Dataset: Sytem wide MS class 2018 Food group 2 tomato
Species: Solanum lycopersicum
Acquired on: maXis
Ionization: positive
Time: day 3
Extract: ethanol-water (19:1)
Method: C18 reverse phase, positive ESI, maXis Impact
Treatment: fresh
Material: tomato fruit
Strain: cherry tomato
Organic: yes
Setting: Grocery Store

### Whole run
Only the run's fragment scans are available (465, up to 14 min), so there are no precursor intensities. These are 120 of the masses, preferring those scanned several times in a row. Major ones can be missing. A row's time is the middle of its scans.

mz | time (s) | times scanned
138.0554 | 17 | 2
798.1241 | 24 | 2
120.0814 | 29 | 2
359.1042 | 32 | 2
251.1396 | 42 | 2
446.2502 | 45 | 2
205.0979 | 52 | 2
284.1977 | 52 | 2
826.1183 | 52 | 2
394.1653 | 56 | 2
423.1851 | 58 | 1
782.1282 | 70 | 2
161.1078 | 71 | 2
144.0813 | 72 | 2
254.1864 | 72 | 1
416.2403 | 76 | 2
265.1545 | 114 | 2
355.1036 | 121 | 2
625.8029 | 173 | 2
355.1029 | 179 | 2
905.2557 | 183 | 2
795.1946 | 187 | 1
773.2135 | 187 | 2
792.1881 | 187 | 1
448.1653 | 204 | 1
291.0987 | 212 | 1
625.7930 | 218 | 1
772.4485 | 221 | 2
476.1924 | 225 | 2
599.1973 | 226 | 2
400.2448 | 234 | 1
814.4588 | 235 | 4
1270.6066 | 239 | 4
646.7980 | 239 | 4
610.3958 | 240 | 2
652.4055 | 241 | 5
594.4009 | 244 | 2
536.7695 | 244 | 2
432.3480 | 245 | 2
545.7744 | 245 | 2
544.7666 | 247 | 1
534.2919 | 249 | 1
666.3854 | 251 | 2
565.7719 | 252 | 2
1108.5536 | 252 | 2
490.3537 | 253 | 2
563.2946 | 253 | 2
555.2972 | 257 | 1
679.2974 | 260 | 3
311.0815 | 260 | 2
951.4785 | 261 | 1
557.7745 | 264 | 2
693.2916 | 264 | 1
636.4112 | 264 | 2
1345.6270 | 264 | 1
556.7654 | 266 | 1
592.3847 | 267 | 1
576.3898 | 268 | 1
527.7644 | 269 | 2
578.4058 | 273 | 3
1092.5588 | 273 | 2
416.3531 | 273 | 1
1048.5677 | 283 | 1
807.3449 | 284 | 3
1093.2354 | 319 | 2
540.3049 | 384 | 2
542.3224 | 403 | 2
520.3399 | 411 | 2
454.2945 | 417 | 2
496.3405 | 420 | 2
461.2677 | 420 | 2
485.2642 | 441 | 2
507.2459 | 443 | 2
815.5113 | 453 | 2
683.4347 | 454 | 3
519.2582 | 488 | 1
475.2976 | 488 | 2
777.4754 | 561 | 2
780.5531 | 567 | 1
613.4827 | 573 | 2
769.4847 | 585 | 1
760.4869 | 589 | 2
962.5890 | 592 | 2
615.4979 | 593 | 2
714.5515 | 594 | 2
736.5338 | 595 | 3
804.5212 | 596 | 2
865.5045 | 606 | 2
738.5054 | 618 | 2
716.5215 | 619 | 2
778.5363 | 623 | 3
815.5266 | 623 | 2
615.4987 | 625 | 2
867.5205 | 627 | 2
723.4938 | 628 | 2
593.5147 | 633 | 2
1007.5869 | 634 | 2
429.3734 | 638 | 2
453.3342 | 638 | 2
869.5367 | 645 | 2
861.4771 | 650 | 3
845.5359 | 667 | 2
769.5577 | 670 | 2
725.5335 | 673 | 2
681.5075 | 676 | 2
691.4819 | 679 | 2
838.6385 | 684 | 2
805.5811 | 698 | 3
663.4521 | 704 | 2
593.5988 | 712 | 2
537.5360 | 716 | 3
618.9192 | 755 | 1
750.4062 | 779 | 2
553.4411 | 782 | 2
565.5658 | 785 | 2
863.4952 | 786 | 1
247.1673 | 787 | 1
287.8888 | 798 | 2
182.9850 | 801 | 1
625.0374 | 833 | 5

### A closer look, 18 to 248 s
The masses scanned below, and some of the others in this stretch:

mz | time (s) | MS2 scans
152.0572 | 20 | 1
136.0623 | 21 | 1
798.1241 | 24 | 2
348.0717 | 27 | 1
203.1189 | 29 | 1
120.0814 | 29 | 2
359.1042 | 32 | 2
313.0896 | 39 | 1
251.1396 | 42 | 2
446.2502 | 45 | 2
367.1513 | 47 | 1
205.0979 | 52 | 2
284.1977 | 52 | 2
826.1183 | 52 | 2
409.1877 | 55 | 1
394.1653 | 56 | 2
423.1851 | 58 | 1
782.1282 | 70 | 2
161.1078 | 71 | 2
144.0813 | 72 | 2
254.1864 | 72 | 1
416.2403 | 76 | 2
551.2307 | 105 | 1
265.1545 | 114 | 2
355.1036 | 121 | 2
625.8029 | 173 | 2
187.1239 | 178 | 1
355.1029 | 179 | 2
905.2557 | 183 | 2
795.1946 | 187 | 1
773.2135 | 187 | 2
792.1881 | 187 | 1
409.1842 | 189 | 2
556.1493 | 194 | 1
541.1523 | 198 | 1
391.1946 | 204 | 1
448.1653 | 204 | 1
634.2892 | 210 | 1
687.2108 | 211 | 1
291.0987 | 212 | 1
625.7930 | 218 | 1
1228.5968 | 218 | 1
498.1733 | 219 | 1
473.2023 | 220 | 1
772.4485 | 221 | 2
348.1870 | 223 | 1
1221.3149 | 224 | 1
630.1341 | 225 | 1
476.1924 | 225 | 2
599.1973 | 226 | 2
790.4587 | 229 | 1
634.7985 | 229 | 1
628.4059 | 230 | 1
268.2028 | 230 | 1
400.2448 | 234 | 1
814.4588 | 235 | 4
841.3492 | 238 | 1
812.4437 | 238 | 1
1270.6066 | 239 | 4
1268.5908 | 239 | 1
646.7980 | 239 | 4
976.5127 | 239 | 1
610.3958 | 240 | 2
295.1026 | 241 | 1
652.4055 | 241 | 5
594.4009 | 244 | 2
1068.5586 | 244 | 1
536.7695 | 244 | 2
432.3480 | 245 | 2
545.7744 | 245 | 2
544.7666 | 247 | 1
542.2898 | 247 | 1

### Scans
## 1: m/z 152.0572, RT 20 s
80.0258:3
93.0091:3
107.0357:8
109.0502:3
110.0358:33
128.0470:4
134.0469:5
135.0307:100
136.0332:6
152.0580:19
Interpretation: [M+H]+ of guanine (C5H5N5O); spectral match. Nc1nc(O)c2[nH]cnc2n1 Alternative with the same formula: Isoguanine (Nc1nc(=O)[nH]c2nc[nH]c12).
Peaks:
- 109.0502 = C4H5N4+ (HNCO lost)
- 110.0358 = C4H4N3O+ (CH2N2 lost)
- 134.0469 = C5H4N5+ (H2O lost)
- 135.0307 = C5H3N4O+ (NH3 lost)
- 152.0580 = C5H6N5O+ (precursor)

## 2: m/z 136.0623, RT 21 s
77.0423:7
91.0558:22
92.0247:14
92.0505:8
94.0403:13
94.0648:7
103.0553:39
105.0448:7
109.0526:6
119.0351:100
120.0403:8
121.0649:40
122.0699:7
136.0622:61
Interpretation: Ion formula C5H6N5+; adduct and structure open. Likely class: Imidazopyrimidines.
Peaks:
- 92.0247 = C4H2N3+ (CH4N2 lost)
- 94.0403 = C4H4N3+ (CH2N2 lost)
- 119.0351 = C5H3N4+ (NH3 lost)
- 136.0622 = C5H6N5+ (precursor)

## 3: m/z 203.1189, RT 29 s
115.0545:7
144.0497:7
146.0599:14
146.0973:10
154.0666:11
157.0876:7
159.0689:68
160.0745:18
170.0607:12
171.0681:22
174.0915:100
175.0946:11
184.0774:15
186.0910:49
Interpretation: C12H15N2O+; most likely C12H14N2O as [M+H]+. No structure assigned.
Chance of each structure for C12H14N2O [M+H]+:
- 1-methyl-2,3,4,9-tetrahydro-1H-pyrido[3,4-b]indol-6-ol, CC1NCCc2c1[nH]c1ccc(O)cc21 (24%)
- Tetrahydroharmol, CC1NCCc2c1[nH]c1cc(O)ccc21 (13%)
- 1,2,3,4,5,6-hexahydroazepino[4,5-b]indol-10-ol, Oc1cccc2[nH]c3c(c12)CCNCC3 (3%)
- other (60%)
Peaks:
- 115.0545 = C9H7+ (C3H8N2O lost)
- 146.0599 = C9H8NO+ (C3H7N lost)
- 146.0973 = C10H12N+ (C2H3NO lost)
- 154.0666 = C11H8N+
- 159.0689 = C10H9NO+•
- 171.0681 = C11H9NO+•
- 174.0915 = C11H12NO+ (CH3N lost)
- 186.0910 = C12H12NO+ (NH3 lost)

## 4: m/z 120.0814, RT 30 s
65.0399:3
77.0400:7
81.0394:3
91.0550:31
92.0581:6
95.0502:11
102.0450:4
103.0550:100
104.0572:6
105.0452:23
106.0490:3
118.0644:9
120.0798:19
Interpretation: Ion formula C8H10N+; adduct and structure open. May be an in-source fragment.
Peaks:
- 77.0400 = C6H5+ (C2H5N lost)
- 91.0550 = C7H7+ (CH3N lost)
- 103.0550 = C8H7+ (NH3 lost)
- 120.0798 = C8H10N+ (precursor)

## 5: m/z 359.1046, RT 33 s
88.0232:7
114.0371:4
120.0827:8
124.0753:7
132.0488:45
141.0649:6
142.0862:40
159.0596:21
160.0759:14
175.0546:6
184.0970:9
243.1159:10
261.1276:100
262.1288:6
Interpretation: [M+H]+ of C11H23N2O7PS, probably Phosphopantetheine, CC(C)(COP(=O)(O)O)C(O)C(=O)NCCC(=O)NCCS. Likely class: Organic phosphoric acids and derivatives.
Chance of each structure for C11H23N2O7PS [M+H]+:
- Phosphopantetheine, CC(C)(COP(=O)(O)O)C(O)C(=O)NCCC(=O)NCCS (81%)
- other (19%)
Peaks:
- 114.0371 = C5H8NS+
- 124.0753 = C7H10NO+
- 132.0488 = C5H10NOS+
- 142.0862 = C7H12NO2+
- 159.0596 = C6H11N2OS+
- 160.0759 = C10H10NO+
- 175.0546 = C6H11N2O2S+ (C5H13O5P lost)
- 184.0970 = C9H14NO3+
- 261.1276 = C11H21N2O3S+ (H3PO4 lost)

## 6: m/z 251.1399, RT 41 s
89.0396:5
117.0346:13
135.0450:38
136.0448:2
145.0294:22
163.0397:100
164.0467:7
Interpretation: [M+H]+ of C13H18N2O3, probably Caffeoyl putrescin, NCCCCNC(=O)C=Cc1ccc(O)c(O)c1. Likely class: Cinnamic acids and derivatives.
Chance of each structure for C13H18N2O3 [M+H]+:
- Caffeoyl putrescin, NCCCCNC(=O)C=Cc1ccc(O)c(O)c1 (88%)
- other (12%)
Peaks:
- 89.0396 = C7H5+ (C6H14N2O3 lost)
- 117.0346 = C8H5O+ (C5H14N2O2 lost)
- 135.0450 = C8H7O2+ (C5H12N2O lost)
- 163.0397 = C9H7O3+ caffeoyl acylium

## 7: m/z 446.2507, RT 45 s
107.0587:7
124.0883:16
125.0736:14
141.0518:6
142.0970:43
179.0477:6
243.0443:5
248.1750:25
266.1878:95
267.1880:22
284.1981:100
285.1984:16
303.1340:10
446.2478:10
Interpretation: C20H36N3O8+; most likely C20H35N3O8 as [M+H]+. No structure assigned.
Peaks:
- 124.0883 = C6H10N3+
- 141.0518 = C2H9N2O5+
- 142.0970 = C6H12N3O+
- 248.1750 = C14H22N3O+ (C6H14O7 lost)
- 266.1878 = C14H24N3O2+ (C6H12O6 lost)
- 267.1880 = C18H23N2+
- 284.1981 = C14H26N3O3+ (C6H10O5 lost)
- 285.1984 = C18H25N2O+
- 303.1340 = C13H21NO7+•
- 446.2478 = C20H36N3O8+ (precursor)

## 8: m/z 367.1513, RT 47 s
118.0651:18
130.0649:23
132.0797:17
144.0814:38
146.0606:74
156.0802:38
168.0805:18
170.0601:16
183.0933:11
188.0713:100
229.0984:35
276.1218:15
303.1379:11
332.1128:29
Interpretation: Tentative: 1-beta-D-Glucopyranosyl-L-tryptophan (C17H22N2O7, [M+H]+), OC1C(O)C(CO)OC(n2cc(CC(N)C(=O)O)c3ccccc32)C1O, or a close isomer. Compound class: Nucleosides, nucleotides, and analogues / Nucleoside and nucleotide analogues.
Peaks:
- 118.0651 = C8H8N+
- 130.0649 = C9H8N+
- 144.0814 = C10H10N+
- 146.0606 = C9H8NO+
- 156.0802 = C11H10N+
- 168.0805 = C12H10N+ (C5H13NO7 lost)
- 170.0601 = C11H8NO+ (C6H15NO6 lost)
- 183.0933 = C12H11N2+ (C5H12O7 lost)
- 188.0713 = C11H10NO2+ (C6H13NO5 lost)
- 229.0984 = C13H13N2O2+ (C4H10O5 lost)
- 332.1128 = C17H18NO6+ (H2O + NH3 lost)

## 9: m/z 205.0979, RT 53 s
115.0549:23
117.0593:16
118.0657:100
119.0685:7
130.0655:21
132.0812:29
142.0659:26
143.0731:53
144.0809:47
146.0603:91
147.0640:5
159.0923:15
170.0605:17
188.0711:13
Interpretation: Tryptophan, C11H12N2O2, [M+H]+, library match (level 2). SMILES NC(Cc1c[nH]c2ccccc12)C(=O)O. Belongs to Organoheterocyclic compounds > Indoles and derivatives.
Peaks:
- 115.0549 = C9H7+ (C2H6N2O2 lost)
- 118.0657 = C8H8N+ (C3H5NO2 lost)
- 130.0655 = C9H8N+ indolylmethyl (quinolinium)
- 132.0812 = C9H10N+ (C2H3NO2 lost)
- 142.0659 = C10H8N+ (CH5NO2 lost)
- 143.0731 = C10H9N+•
- 144.0809 = C10H10N+ (CH3NO2 lost)
- 146.0603 = C9H8NO+ (C2H5NO lost)
- 159.0923 = C10H11N2+ tryptophan immonium
- 170.0605 = C11H8NO+ (H2O + NH3 lost)
- 188.0711 = C11H10NO2+ (NH3 lost)

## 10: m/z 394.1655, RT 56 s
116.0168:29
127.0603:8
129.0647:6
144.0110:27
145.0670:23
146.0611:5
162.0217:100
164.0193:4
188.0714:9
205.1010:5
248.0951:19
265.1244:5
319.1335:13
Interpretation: C15H28N3O7S+; most likely C15H27N3O7S as [M+H]+. No structure assigned.
Chance of each structure for C15H27N3O7S [M+H]+:
- NC(CCC(=O)NC(CSCCCCCO)C(=O)NCC(=O)O)C(=O)O (9%)
- CC(C)(CCO)SCC(NC(=O)CCC(N)C(=O)O)C(=O)NCC(=O)O (9%)
- CCCC(O)CSCC(NC(=O)CCC(N)C(=O)O)C(=O)NCC(=O)O (5%)
- other (77%)
Peaks:
- 116.0168 = C4H6NOS+
- 144.0110 = C5H6NO2S+
- 146.0611 = C9H8NO+
- 164.0193 = C4H6NO6+
- 188.0714 = C11H10NO2+
- 205.1010 = C8H17N2O2S+ (C7H11NO5 lost)
- 248.0951 = C10H18NO4S+ (C5H10N2O3 lost)
- 265.1244 = C10H21N2O4S+ (C5H7NO3 lost)
- 319.1335 = C13H23N2O5S+ (C2H5NO2 lost)

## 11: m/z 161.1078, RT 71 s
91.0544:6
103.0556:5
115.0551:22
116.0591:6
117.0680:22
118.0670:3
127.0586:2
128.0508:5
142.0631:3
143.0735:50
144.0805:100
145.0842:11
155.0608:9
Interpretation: [M+H]+ of C10H12N2, probably Tryptamine, NCCc1c[nH]c2ccccc12. Likely class: Indoles and derivatives.
Chance of each structure for C10H12N2 [M+H]+:
- Tryptamine, NCCc1c[nH]c2ccccc12 (83%)
- other (17%)
Peaks:
- 91.0544 = C7H7+ (C3H6N2 lost)
- 103.0556 = C8H7+ (C2H6N2 lost)
- 115.0551 = C9H7+ (CH6N2 lost)
- 143.0735 = C10H9N+•
- 144.0805 = C10H10N+ (NH3 lost)

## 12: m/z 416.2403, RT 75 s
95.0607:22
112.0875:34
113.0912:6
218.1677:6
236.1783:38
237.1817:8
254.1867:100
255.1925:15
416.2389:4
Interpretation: C19H34N3O7+; most likely C19H33N3O7 as [M+H]+. No structure assigned.
Peaks:
- 95.0607 = C5H7N2+
- 112.0875 = C5H10N3+
- 236.1783 = C15H24O2+•
- 254.1867 = C13H24N3O2+ (C6H10O5 lost)
- 416.2389 = C19H34N3O7+ (precursor)

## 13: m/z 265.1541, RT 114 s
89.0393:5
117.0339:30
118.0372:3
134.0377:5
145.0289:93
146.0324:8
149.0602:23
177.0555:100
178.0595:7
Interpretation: Feruloylputrescine, C14H20N2O3, [M+H]+, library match (level 2). SMILES C(=O)(C=Cc1ccc(O)c(OC)c1)NCCCCN. Class: Cinnamic acids and derivatives.
Peaks:
- 89.0393 = C7H5+ (C7H16N2O3 lost)
- 117.0339 = C8H5O+ (C6H16N2O2 lost)
- 145.0289 = C9H5O2+
- 149.0602 = C9H9O2+ (C5H12N2O lost)
- 177.0555 = C10H9O3+ feruloyl acylium

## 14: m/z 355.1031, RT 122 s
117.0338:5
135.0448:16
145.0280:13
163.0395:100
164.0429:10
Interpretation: [M+H]+ of Chlorogenic Acid (C16H18O9); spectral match. O=C(C=Cc1ccc(O)c(O)c1)OC1CC(O)(C(=O)O)CC(O)C1O Alternative with the same formula: Cryptochlorogenic acid (O=C(C=Cc1ccc(O)c(O)c1)OC1C(O)CC(O)(C(=O)O)CC1O).
Peaks:
- 117.0338 = C8H5O+
- 135.0448 = C8H7O2+
- 145.0280 = C9H5O2+
- 163.0395 = C9H7O3+ (C7H12O6 lost)

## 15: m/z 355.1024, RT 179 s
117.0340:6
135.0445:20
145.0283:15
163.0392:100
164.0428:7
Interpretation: C16H18O9, seen as [M+H]+. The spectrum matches Chlorogenic Acid, O=C(C=Cc1ccc(O)c(O)c1)OC1CC(O)(C(=O)O)CC(O)C1O (MSI level 2). The spectrum does not separate it from Cryptochlorogenic acid (O=C(C=Cc1ccc(O)c(O)c1)OC1C(O)CC(O)(C(=O)O)CC1O). Belongs to Organic oxygen compounds > Organooxygen compounds.
Peaks:
- 117.0340 = C8H5O+
- 135.0445 = C8H7O2+
- 145.0283 = C9H5O2+
- 163.0392 = C9H7O3+ (C7H12O6 lost)

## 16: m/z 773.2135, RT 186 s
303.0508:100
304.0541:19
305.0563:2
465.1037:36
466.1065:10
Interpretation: Tentatively CC1OC(OCC2OC(Oc3cc(O)c4c(=O)c(OC5OC(CO)C(O)C(O)C5O)c(-c5ccc(O)c(O)c5)oc4c3)C(O)C(O)C2O)C(O)C(O)C1O or a related isomer (C33H40O21, [M+H]+). Likely class: Flavonoids.
Peaks:
- 303.0508 = C15H11O7+
- 465.1037 = C21H21O12+

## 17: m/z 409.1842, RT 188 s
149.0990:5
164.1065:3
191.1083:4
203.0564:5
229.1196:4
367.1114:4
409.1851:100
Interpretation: Ion formula probably C19H30NaO8+.
Peaks:
- 191.1083 = C12H15O2+
- 203.0564 = C8H11O6+
- 229.1196 = C13H18NaO2+ (C6H12O6 lost)
- 409.1851 = C19H30NaO8+ (precursor)

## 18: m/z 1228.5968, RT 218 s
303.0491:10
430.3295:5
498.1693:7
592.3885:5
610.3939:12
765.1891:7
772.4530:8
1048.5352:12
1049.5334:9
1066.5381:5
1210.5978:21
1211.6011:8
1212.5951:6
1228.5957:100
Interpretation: C56H94NO28+; most likely C56H93NO28 as [M+H]+. No structure assigned. Likely class: Steroids and steroid derivatives. A better scan would help confirm this.
Chance of each structure for C56H93NO28 [M+H]+:
- CC1C2NCC(COC3OC(CO)C(O)C(O)C3O)CC2(O)OC2CC3C4CCC5CC(OC6OC(CO)C(OC7OC(CO)C(O)C(OC8OCC(O)C(O)C8O)C7OC7OC(CO)C(O)C(O)C7O)C(O)C6O)CCC5(C)C4CCC3(C)C21 (7%)
- CC1C2C(CC3C4CCC5CC(OC6OC(CO)C(OC7OC(CO)C(O)C(OC8OCC(O)C(O)C8O)C7OC7OC(CO)C(O)C(O)C7O)C(O)C6O)CCC5(C)C4CCC32C)OC12NCC(COC1OC(CO)C(O)C(O)C1O)CC2O (in silico) (3%)
- other (90%)
Peaks:
- 303.0491 = C15H11O7+
- 772.4530 = C39H66NO14+
- 1048.5352 = C50H82NO22+ (C6H12O6 lost)
- 1210.5978 = C56H92NO27+ (H2O lost)
- 1228.5957 = C56H94NO28+ (precursor)

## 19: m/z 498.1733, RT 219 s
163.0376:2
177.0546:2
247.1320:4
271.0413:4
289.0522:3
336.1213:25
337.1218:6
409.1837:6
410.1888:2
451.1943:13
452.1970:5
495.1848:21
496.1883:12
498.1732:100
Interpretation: Tentatively N-feruloyl tyramine-4-O-glucoside, COc1cc(C=CC(=O)NCCc2ccc(OC3OC(CO)C(O)C(O)C3O)cc2)ccc1O or a related isomer (C24H29NO9, [M+Na]+).

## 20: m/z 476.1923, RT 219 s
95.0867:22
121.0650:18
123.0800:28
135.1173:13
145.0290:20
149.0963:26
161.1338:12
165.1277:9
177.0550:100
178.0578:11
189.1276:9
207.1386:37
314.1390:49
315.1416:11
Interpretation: C24H30NO9+; most likely C24H29NO9 as [M+H]+. No structure assigned.
Chance of each structure for C24H29NO9 [M+H]+:
- N-feruloyl tyramine-4-O-glucoside, COc1cc(C=CC(=O)NCCc2ccc(OC3OC(CO)C(O)C(O)C3O)cc2)ccc1O (23%)
- COc1cc(C=CC(=O)NCCc2ccc(O)cc2)ccc1OC1OC(CO)C(O)C(O)C1O (13%)
- other (64%)
Peaks:
- 95.0867 = C7H11+
- 121.0650 = C8H9O+
- 123.0800 = C8H11O+
- 135.1173 = C10H15+
- 145.0290 = C9H5O2+
- 149.0963 = C10H13O+
- 161.1338 = C12H17+
- 165.1277 = C11H17O+
- 177.0550 = C10H9O3+
- 189.1276 = C13H17O+
- 207.1386 = C13H19O2+
- 314.1390 = C18H20NO4+ (C6H10O5 lost)

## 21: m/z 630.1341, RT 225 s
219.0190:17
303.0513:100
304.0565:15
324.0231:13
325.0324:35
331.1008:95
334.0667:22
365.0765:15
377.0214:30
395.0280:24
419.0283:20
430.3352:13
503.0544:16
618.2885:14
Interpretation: No confident formula. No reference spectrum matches.

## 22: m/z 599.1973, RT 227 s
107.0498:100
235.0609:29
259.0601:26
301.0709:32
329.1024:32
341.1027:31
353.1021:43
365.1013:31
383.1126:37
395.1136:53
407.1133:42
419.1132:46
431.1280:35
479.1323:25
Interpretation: [M+H]+ of C27H34O15, probably Phloretin + C-Hex, C-Hex, O=C(CCc1ccc(O)cc1)c1c(O)c(C2OC(CO)C(O)C(O)C2O)c(O)c(C2OC(CO)C(O)C(O)C2O)c1O. Likely class: Linear 1,3-diarylpropanoids.
Chance of each structure for C27H34O15 [M+H]+:
- Phloretin + C-Hex, C-Hex, O=C(CCc1ccc(O)cc1)c1c(O)c(C2OC(CO)C(O)C(O)C2O)c(O)c(C2OC(CO)C(O)C(O)C2O)c1O (76%)
- O=C(CCc1cc(C2OC(CO)C(O)C(O)C2O)c(O)c(C2OC(CO)C(O)C(O)C2O)c1)c1c(O)cc(O)cc1O (4%)
- other (20%)
Peaks:
- 107.0498 = C7H7O+ hydroxybenzyl
- 235.0609 = C12H11O5+
- 259.0601 = C14H11O5+
- 301.0709 = C16H13O6+
- 329.1024 = C18H17O6+
- 341.1027 = C19H17O6+
- 419.1132 = C24H19O7+
- 479.1323 = C26H23O9+

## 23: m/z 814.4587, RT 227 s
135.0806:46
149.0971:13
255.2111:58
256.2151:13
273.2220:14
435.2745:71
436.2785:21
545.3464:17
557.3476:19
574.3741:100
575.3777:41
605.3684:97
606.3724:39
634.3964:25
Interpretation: Mass differences fit C6H12O6 to 634.3964. Small ions: 149.0971 C10H13O+. No confident formula. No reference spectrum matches.

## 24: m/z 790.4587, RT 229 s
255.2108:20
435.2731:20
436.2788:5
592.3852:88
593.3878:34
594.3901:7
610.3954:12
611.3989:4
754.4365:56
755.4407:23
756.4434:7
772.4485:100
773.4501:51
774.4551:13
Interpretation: Ion formula probably C39H68NO15+. Another ion of the same compound would help confirm this.
Peaks:
- 255.2108 = C19H27+
- 435.2731 = C25H39O6+
- 592.3852 = C33H54NO8+ (C6H14O7 lost)
- 610.3954 = C33H56NO9+ (C6H12O6 lost)
- 754.4365 = C39H64NO13+ (2 H2O lost)
- 772.4485 = C39H66NO14+ (H2O lost)

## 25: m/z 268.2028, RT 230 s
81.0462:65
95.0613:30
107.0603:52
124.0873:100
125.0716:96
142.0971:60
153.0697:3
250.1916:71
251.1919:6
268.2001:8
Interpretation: Tentatively CCCCCCCC(=O)NC(CO)Cc1cnc[nH]1 (C14H25N3O2, [M+H]+). Likely class: Fatty Acyls.
Chance of each structure for C14H25N3O2 [M+H]+:
- CCCCCCCC(=O)NC(CO)Cc1cnc[nH]1 (64%)
- other (36%)
Peaks:
- 95.0613 = C5H7N2+ (C9H19NO2 lost)
- 107.0603 = C6H7N2+ (C8H19NO2 lost)
- 124.0873 = C6H10N3+ (C8H16O2 lost)
- 125.0716 = C6H9N2O+ (C8H17NO lost)
- 142.0971 = C6H12N3O+ (C8H14O lost)
- 250.1916 = C14H24N3O+ (H2O lost)
- 268.2001 = C14H26N3O2+ (precursor)

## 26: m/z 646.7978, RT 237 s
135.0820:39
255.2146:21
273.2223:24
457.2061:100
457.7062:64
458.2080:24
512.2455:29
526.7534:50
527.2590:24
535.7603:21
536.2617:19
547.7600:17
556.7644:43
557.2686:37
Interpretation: Small ions: 135.0820 C9H11O+. No confident formula. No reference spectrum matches.

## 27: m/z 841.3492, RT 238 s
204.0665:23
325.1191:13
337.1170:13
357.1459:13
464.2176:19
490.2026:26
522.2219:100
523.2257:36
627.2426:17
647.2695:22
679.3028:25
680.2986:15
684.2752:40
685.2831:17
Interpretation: C41H53N4O15+; most likely C41H52N4O15 as [M+H]+. No structure assigned.
Chance of each structure for C41H52N4O15 [M+H]+:
- COC(=O)C1C(=O)c2c([nH]c(Cc3[nH]c(C=O)c(C)c3CCOC3OC(CO)C(O)C(O)C3O)c2C)C1c1[nH]c(CC2NC(=O)C(C(O)CO)=C2C)c(C)c1CCC(=O)O (50%)
- COC(=O)C1C(=O)c2c([nH]c(Cc3[nH]c(C=O)c(C)c3CCO)c2C)C1c1[nH]c(CC2NC(=O)C(C(O)CO)=C2C)c(C)c1CCC(=O)OC1OC(CO)C(O)C(O)C1O (in silico) (3%)
- other (47%)
Peaks:
- 204.0665 = C11H10NO3+
- 325.1191 = C18H17N2O4+
- 357.1459 = C19H21N2O5+

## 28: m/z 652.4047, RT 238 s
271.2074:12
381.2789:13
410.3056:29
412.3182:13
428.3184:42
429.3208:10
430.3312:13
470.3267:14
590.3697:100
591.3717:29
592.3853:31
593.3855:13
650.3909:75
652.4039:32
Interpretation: C35H58NO10+; most likely C35H57NO10 as [M+H]+. No structure assigned. Likely class: Steroids and steroid derivatives. A better scan would help confirm this.
Chance of each structure for C35H57NO10 [M+H]+:
- CC(=O)OC1CC(CO)CNC12OC1CC3C4CCC5CC(OC6OC(CO)C(O)C(O)C6O)CCC5(C)C4CCC3(C)C1C2C (in silico) (12%)
- other (88%)
Peaks:
- 271.2074 = C19H27O+
- 381.2789 = C26H37O2+
- 410.3056 = C27H40NO2+
- 428.3184 = C27H42NO3+
- 430.3312 = C27H44NO3+
- 470.3267 = C29H44NO4+ (C6H14O6 lost)
- 590.3697 = C33H52NO8+ (C2H6O2 lost)
- 592.3853 = C33H54NO8+ (C2H4O2 lost)
- 652.4039 = C35H58NO10+ (precursor)

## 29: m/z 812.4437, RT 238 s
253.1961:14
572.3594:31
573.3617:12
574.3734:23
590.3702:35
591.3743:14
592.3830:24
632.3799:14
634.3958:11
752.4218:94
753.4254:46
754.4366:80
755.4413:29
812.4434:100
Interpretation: Mass differences fit C2H4O2 to 752.4218, C6H12O6 to 632.3799. No confident formula. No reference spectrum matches.

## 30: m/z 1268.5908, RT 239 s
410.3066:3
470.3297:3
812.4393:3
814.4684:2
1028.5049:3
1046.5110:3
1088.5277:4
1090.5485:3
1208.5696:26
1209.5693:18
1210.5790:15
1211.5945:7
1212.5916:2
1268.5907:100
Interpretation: C58H94NO29+; most likely C58H93NO29 as [M+H]+. No structure assigned.
Peaks:
- 410.3066 = C27H40NO2+
- 470.3297 = C29H44NO4+
- 814.4684 = C34H72NO20+
- 1046.5110 = C46H80NO25+
- 1088.5277 = C52H82NO23+ (C6H12O6 lost)
- 1208.5696 = C56H90NO27+ (C2H4O2 lost)
- 1211.5945 = C56H93NO27+•
- 1268.5907 = C58H94NO29+ (precursor)

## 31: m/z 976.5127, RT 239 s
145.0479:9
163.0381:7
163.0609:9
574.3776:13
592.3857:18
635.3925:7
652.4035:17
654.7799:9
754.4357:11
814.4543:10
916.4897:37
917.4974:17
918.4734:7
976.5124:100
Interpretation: Mass differences fit C2H4O2 to 916.4897, C12H20O10 to 652.4035. No confident formula. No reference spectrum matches.

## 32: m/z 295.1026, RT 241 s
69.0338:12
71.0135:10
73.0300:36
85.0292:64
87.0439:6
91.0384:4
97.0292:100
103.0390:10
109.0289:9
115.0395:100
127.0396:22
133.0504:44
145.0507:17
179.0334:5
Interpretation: Ion formula C11H19O9+; adduct and structure open.
Peaks:
- 69.0338 = C4H5O+
- 71.0135 = C3H3O2+
- 85.0292 = C4H5O2+
- 87.0439 = C4H7O2+
- 91.0384 = C3H7O3+
- 97.0292 = C5H5O2+ (C6H14O7 lost)
- 103.0390 = C4H7O3+ (C7H12O6 lost)
- 109.0289 = C6H5O2+
- 115.0395 = C5H7O3+ (C6H12O6 lost)
- 127.0396 = C6H7O3+ (C5H12O6 lost)
- 133.0504 = C5H9O4+ (C6H10O5 lost)
- 145.0507 = C6H9O4+ (C5H10O5 lost)
- 179.0334 = C9H7O4+

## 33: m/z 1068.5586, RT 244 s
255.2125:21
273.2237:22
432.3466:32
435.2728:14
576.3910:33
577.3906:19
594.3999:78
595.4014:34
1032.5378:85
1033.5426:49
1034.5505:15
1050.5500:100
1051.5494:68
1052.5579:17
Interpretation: Ion formula probably C50H86NO23+.
Peaks:
- 255.2125 = C19H27+
- 273.2237 = C19H29O+
- 594.3999 = C33H56NO8+
- 1032.5378 = C50H82NO21+ (2 H2O lost)
- 1033.5426 = C50H83NO21+•
- 1050.5500 = C50H84NO22+ (H2O lost)

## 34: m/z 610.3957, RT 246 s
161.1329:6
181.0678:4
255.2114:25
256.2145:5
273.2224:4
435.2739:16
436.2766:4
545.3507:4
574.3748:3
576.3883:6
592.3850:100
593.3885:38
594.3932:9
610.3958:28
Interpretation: C33H56NO9+; most likely C33H55NO9 as [M+H]+. No structure assigned. Likely class: Steroids and steroid derivatives.
Chance of each structure for C33H55NO9 [M+H]+:
- CC1C2C(CC3C4CCC5CC(OC6OC(CO)C(O)C(O)C6O)CCC5(C)C4CCC32C)OC12NCC(CO)CC2O (in silico) (18%)
- other (82%)
Peaks:
- 161.1329 = C12H17+
- 255.2114 = C19H27+
- 435.2739 = C25H39O6+ (C8H17NO3 lost)
- 545.3507 = C32H49O7+
- 592.3850 = C33H54NO8+ (H2O lost)
- 610.3958 = C33H56NO9+ (precursor)

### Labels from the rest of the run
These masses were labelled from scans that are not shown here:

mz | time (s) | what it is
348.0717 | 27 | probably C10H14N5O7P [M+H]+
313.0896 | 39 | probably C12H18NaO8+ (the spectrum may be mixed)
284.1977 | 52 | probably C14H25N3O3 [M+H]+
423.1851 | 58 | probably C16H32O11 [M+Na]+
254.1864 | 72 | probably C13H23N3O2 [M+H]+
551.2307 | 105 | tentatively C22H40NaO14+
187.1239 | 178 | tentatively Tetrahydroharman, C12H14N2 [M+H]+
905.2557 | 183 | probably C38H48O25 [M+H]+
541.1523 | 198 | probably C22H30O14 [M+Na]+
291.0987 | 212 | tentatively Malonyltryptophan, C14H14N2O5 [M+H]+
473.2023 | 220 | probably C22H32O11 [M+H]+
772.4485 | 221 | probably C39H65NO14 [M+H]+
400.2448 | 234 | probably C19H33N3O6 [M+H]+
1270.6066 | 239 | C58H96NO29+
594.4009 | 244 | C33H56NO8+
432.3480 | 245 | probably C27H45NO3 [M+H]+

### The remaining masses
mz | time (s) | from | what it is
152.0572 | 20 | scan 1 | putatively guanine or an isomer, C5H5N5O [M+H]+
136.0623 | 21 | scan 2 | C5H6N5+
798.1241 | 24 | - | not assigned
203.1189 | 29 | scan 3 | probably C12H14N2O [M+H]+
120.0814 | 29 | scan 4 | C8H10N+
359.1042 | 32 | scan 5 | likely Phosphopantetheine, C11H23N2O7PS [M+H]+
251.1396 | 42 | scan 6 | likely Caffeoyl putrescin, C13H18N2O3 [M+H]+
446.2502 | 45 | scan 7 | probably C20H35N3O8 [M+H]+
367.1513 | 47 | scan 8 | tentatively 1-beta-D-Glucopyranosyl-L-tryptophan or an isomer, C17H22N2O7 [M+H]+
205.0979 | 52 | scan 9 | putatively Tryptophan, C11H12N2O2 [M+H]+
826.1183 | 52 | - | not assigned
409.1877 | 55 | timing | probably [2M+H]+ of the molecule that gives 205.0979 (putatively Tryptophan)
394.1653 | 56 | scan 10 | probably C15H27N3O7S [M+H]+
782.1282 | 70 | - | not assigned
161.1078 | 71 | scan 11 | likely Tryptamine, C10H12N2 [M+H]+
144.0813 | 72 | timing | probably [M+H-NH3]+ of the molecule that gives 161.1078 (likely Tryptamine)
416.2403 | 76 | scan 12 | probably C19H33N3O7 [M+H]+
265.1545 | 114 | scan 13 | putatively Feruloylputrescine, C14H20N2O3 [M+H]+
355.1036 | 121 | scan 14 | putatively Chlorogenic Acid or an isomer, C16H18O9 [M+H]+
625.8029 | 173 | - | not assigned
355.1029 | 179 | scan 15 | putatively Chlorogenic Acid or an isomer, C16H18O9 [M+H]+
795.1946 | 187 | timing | probably [M+Na]+ of the molecule that gives 773.2135 (C33H40O21)
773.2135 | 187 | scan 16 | tentatively CC1OC(OCC2OC(Oc3cc(O)c4c(=O)c(OC5OC(CO)C(O)C(O)C5O)c(-c5ccc(O)c(O)c5)oc4c3)C(O)C(O)C2O)C(O)C(O)C1O or an isomer, C33H40O21 [M+H]+
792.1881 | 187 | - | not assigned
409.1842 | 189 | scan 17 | tentatively C19H30NaO8+
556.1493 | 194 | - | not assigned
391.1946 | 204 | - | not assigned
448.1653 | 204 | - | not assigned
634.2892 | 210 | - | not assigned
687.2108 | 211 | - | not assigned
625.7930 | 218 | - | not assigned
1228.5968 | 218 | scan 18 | probably C56H93NO28 [M+H]+
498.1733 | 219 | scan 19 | tentatively N-feruloyl tyramine-4-O-glucoside or an isomer, C24H29NO9 [M+Na]+
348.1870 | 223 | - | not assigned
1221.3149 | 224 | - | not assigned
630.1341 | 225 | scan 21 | not assigned
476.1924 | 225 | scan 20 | probably C24H29NO9 [M+H]+
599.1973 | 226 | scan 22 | likely Phloretin + C-Hex, C-Hex, C27H34O15 [M+H]+
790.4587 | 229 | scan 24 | tentatively C39H68NO15+
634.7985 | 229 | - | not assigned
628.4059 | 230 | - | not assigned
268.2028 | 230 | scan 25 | tentatively CCCCCCCC(=O)NC(CO)Cc1cnc[nH]1, C14H25N3O2 [M+H]+
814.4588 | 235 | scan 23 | not assigned
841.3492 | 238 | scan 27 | probably C41H52N4O15 [M+H]+
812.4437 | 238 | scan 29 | not assigned
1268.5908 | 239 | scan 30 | probably C58H93NO29 [M+H]+
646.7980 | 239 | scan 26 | not assigned
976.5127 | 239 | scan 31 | not assigned
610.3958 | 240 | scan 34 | probably C33H55NO9 [M+H]+
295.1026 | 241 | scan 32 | C11H19O9+
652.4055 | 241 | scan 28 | probably C35H57NO10 [M+H]+
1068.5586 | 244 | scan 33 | tentatively C50H86NO23+
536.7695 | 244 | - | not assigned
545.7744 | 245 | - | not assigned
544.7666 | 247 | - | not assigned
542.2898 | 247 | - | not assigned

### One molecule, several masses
- At 52 s, 2 masses probably come from one molecule, putatively Tryptophan (C11H12N2O2): 205.0979 [M+H]+ and 409.1877 [2M+H]+.
- At 71 s, 2 masses probably come from one molecule, likely Tryptamine (C10H12N2): 161.1078 [M+H]+ and 144.0813 [M+H-NH3]+.
- At 187 s, 2 masses probably come from one molecule, tentatively CC1OC(OCC2OC(Oc3cc(O)c4c(=O)c(OC5OC(CO)C(O)C(O)C5O)c(-c5ccc(O)c(O)c5)oc4c3)C(O)C(O)C2O)C(O)C(O)C1O or an isomer (C33H40O21): 773.2135 [M+H]+ and 795.1946 [M+Na]+.